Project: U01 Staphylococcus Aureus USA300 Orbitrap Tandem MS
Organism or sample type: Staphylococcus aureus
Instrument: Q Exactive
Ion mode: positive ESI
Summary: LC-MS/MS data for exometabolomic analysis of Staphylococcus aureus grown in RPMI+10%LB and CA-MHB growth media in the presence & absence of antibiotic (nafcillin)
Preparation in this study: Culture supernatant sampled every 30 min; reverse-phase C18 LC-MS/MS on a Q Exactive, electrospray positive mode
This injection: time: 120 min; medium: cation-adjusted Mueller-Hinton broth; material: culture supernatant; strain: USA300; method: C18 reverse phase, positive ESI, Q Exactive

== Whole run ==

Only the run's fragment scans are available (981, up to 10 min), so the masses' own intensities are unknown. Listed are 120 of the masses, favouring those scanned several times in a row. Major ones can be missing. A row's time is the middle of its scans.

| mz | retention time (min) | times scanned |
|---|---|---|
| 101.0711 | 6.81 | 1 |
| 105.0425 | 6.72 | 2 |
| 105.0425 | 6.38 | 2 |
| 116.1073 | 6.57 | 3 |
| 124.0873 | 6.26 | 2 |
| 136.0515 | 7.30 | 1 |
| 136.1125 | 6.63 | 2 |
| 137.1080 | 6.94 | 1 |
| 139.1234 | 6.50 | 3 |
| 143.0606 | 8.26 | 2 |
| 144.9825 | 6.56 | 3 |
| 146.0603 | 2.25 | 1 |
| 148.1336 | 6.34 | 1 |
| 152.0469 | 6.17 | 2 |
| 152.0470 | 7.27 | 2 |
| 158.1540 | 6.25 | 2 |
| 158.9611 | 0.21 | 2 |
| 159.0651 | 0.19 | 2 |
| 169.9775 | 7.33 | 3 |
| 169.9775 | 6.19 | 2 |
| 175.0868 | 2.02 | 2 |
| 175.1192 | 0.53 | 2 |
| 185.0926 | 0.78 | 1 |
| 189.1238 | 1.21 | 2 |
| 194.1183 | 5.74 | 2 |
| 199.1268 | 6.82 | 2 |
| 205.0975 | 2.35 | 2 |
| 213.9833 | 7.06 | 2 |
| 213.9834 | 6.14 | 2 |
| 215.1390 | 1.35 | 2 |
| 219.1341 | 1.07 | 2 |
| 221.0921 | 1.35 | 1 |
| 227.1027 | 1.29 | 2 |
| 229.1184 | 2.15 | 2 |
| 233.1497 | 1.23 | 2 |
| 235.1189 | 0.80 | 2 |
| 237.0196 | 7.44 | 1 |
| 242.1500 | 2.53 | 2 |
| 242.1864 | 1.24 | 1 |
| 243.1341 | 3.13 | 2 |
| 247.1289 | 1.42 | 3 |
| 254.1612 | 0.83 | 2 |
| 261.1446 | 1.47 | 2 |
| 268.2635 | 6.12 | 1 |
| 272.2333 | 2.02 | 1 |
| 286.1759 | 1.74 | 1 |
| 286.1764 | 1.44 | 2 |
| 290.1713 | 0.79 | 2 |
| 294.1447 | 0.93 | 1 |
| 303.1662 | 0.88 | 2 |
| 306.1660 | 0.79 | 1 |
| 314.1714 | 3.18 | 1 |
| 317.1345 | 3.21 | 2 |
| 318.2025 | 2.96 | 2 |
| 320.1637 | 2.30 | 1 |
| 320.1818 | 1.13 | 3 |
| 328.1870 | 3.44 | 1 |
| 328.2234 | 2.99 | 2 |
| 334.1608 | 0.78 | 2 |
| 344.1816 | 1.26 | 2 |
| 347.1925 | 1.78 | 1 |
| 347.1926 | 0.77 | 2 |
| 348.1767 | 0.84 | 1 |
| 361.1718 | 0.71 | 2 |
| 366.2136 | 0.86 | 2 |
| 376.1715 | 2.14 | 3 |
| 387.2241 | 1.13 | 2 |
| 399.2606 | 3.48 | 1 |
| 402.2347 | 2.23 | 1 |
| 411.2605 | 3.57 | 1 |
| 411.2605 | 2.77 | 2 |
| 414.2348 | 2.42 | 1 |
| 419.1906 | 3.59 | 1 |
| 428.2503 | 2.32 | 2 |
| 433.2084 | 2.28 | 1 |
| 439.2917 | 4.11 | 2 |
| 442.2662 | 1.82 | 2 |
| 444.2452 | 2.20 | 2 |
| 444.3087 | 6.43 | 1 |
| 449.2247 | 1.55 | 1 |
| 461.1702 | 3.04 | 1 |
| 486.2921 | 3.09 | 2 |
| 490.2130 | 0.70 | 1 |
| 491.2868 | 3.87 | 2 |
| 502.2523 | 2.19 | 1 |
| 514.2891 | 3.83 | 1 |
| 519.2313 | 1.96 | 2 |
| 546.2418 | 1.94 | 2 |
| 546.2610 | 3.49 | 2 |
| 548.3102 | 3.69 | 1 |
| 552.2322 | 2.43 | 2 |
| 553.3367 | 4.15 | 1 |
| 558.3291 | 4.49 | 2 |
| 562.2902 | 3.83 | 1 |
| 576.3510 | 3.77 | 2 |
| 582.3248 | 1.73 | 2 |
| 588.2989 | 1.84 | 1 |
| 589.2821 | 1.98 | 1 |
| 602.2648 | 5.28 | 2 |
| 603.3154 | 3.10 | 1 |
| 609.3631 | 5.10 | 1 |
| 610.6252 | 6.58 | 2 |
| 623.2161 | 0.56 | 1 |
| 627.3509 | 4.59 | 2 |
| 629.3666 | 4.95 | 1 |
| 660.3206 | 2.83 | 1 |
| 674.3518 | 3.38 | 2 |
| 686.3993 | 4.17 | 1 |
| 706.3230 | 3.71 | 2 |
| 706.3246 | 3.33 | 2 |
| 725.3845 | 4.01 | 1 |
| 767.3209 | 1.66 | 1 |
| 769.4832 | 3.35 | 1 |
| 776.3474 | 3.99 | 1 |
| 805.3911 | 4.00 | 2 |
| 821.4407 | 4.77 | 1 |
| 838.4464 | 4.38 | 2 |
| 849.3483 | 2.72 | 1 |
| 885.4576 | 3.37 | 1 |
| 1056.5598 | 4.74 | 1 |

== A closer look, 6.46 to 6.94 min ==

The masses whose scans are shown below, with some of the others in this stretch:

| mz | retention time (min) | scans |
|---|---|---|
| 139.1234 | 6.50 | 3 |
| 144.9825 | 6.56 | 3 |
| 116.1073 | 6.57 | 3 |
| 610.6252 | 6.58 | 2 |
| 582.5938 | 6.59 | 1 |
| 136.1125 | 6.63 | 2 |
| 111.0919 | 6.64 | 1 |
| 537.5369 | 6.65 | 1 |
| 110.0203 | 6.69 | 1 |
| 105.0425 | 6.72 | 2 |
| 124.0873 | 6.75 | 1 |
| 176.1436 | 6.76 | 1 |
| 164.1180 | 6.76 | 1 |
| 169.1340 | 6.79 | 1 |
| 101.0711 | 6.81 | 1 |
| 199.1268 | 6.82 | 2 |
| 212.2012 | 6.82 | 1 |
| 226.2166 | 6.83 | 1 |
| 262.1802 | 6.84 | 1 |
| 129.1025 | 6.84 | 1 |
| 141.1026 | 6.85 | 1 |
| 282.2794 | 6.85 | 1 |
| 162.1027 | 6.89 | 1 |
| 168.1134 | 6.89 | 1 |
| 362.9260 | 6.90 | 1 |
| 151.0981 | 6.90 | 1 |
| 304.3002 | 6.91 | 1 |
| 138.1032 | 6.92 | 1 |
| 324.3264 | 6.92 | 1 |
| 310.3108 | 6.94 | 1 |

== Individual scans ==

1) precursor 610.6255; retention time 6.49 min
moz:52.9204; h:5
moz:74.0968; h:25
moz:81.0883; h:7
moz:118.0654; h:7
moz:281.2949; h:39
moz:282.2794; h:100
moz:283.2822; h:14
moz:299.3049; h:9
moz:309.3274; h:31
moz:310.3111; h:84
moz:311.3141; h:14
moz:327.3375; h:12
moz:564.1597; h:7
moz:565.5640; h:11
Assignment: Tentative formulas, best first: C38H80N3O2+, score 0.59. The first would be C38H79N3O2 as [M+H]+. Under C38H80N3O2+: fragments: 327.3375 C20H43N2O+, 310.3111 C20H40NO+, 309.3274 C20H41N2+, 282.2794 C18H36NO+, 281.2949 C18H37N2+, 118.0654 C8H8N+, 74.0968 C4H12N+. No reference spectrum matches.

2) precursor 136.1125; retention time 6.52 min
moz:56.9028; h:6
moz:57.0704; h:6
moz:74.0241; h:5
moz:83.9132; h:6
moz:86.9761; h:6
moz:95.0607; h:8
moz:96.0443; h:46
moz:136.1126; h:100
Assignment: Ion formula probably C9H14N+. This scan alone may not settle the call.

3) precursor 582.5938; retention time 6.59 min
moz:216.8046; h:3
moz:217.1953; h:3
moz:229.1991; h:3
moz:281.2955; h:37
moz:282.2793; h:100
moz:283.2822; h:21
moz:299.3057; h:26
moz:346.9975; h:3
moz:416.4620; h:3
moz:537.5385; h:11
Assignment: Tentatively N-[2-(hexadecanoylamino)ethyl]octadecanamide, CCCCCCCCCCCCCCCCCC(=O)NCCNC(=O)CCCCCCCCCCCCCCC or a related isomer (C36H72N2O2, [M+NH4]+).
Peak assignments:
- 537.5385 C34H69N2O2+ (loss of C2H7N)
- 299.3057 C18H39N2O+
- 282.2793 C18H36NO+
- 281.2955 C18H37N2+

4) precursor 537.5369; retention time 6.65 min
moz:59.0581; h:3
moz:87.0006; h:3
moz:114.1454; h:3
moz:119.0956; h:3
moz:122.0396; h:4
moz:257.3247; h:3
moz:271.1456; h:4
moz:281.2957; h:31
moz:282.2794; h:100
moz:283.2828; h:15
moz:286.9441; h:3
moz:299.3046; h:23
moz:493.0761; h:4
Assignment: Tentative formulas, best first: C34H69N2O2+, score 0.39. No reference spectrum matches.

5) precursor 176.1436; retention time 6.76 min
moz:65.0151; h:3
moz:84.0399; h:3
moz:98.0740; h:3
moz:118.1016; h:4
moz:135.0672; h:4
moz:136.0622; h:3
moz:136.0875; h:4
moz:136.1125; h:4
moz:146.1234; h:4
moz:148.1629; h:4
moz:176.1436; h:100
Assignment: Ion formula probably C12H18N+.

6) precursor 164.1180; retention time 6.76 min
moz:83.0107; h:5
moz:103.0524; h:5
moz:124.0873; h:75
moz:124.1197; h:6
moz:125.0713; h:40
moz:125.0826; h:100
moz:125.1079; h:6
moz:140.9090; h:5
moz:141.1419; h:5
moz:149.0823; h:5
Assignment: Composition C9H14N3+; not identified further. This scan alone may not settle the call. Some main peaks are unassigned, so the spectrum may be mixed.

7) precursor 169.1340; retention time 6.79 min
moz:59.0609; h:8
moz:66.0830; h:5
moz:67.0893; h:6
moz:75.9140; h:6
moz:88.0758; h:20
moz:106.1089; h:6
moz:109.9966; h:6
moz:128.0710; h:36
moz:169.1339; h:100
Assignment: Fragments with one fitting formula: 88.0758 C4H10NO+, 59.0609 C2H7N2+. No confident formula. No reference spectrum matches.

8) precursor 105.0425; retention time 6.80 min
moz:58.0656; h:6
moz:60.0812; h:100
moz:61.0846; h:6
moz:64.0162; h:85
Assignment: Ion formula probably C4H6N2Na+. This scan alone may not settle the call.

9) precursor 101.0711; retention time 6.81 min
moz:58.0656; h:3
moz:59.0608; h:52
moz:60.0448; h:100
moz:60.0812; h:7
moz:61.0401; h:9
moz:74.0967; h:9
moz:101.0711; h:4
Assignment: Ion formula probably C4H9N2O+.
Peak assignments:
- 101.0711 C4H9N2O+ precursor
- 60.0448 C2H6NO+ (loss of C2H3N)
- 59.0608 C2H7N2+ (loss of C2H2O)

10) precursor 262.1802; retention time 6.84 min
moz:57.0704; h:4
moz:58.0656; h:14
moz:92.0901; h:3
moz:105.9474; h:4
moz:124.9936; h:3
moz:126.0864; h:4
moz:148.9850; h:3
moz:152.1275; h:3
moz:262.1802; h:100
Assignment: Composition C16H24NO2+; not identified further.

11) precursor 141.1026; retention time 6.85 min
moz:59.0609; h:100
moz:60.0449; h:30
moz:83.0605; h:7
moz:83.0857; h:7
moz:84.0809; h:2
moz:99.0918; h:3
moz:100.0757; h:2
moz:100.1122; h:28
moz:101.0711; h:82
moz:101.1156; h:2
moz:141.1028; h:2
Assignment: Likely formula C7H12N2O ([M+H]+, ion C7H13N2O+).
Peak assignments:
- 141.1028 C7H13N2O+ precursor
- 101.0711 C4H9N2O+ (loss of C3H4)
- 83.0857 C6H11+ (loss of CH2N2O)
- 83.0605 C4H7N2+ (loss of C3H6O)
- 60.0449 C2H6NO+ (loss of C5H7N)
- 59.0609 C2H7N2+ (loss of C5H6O)

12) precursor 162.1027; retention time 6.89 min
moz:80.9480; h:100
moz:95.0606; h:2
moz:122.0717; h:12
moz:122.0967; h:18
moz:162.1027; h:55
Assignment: Composition C9H12N3+; not identified further. This scan alone may not settle the call. Some main peaks are unassigned, so the spectrum may be mixed.

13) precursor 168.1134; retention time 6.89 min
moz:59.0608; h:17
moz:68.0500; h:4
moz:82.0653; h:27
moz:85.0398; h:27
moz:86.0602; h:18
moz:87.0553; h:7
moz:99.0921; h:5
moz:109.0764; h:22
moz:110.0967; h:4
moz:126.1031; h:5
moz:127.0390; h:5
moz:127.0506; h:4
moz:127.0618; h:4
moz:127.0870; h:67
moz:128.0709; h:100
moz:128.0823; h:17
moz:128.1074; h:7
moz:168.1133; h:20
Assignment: Ion formula probably C8H14N3O+.
Peak assignments:
- 168.1133 C8H14N3O+ precursor
- 128.1074 C7H14NO+ (loss of CN2)
- 128.0823 C5H10N3O+ (loss of C3H4)
- 127.0870 C6H11N2O+ (loss of C2H3N)
- 126.1031 C6H12N3+ (loss of C2H2O)
- 110.0967 C7H12N+ (loss of CH2N2O)
- 109.0764 C6H9N2+ (loss of C2H5NO)
- 99.0921 C5H11N2+ (loss of C3H3NO)
- 87.0553 C3H7N2O+ (loss of C5H7N)
- 86.0602 C4H8NO+ (loss of C4H6N2)
- 85.0398 C3H5N2O+ (loss of C5H9N)
- 82.0653 C5H8N+ (loss of C3H6N2O)
- 59.0608 C2H7N2+

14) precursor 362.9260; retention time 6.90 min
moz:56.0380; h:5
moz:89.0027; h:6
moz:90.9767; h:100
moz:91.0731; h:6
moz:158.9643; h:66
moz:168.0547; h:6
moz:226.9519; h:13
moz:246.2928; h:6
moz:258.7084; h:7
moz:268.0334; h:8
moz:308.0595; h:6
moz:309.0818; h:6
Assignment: Likely salt cluster ion.

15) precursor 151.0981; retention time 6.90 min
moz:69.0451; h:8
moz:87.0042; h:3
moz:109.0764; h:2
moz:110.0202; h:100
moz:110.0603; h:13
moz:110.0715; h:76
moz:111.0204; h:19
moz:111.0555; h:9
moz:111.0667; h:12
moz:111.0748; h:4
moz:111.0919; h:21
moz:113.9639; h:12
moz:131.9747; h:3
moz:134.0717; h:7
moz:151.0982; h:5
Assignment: Ion formula probably C7H11N4+. Some main peaks are unassigned, so the spectrum may be mixed.

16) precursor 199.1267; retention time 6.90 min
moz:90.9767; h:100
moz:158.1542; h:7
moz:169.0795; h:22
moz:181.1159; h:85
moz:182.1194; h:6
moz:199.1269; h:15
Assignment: Mass differences fit H2O to 181.1159. No confident formula. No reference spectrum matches.

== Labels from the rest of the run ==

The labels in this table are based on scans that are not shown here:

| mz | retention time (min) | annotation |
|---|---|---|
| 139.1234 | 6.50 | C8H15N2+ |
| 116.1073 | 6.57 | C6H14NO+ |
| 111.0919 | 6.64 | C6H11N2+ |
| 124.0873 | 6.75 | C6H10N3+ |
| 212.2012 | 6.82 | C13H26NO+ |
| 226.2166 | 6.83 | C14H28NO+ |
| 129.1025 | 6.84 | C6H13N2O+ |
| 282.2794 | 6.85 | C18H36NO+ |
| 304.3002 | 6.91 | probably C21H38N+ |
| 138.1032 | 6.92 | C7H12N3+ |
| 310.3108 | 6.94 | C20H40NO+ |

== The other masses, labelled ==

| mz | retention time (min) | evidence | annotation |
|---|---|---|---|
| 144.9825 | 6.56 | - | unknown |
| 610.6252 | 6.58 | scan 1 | unknown |
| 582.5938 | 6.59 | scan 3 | tentatively N-[2-(hexadecanoylamino)ethyl]octadecanamide or an isomer, C36H72N2O2 [M+NH4]+, usually a lab contaminant |
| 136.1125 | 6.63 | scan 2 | tentatively C9H14N+ |
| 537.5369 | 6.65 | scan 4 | unknown |
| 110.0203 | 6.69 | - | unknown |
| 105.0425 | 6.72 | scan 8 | tentatively C4H6N2Na+ |
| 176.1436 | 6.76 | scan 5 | tentatively C12H18N+ |
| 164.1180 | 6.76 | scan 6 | probably C9H14N3+ (the spectrum may be mixed) |
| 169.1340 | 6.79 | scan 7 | unknown |
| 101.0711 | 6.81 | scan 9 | tentatively C4H9N2O+ |
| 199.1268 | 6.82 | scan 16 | unknown |
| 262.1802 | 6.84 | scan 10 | probably C16H24NO2+ |
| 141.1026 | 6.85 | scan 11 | probably C7H12N2O [M+H]+ |
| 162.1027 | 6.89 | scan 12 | probably C9H12N3+ (the spectrum may be mixed) |
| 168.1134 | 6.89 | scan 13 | tentatively C8H14N3O+ |
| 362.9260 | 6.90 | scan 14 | probably a salt cluster ion |
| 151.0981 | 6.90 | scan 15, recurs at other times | tentatively C7H11N4+ (the spectrum may be mixed) (perhaps background, or a peak's tail) |
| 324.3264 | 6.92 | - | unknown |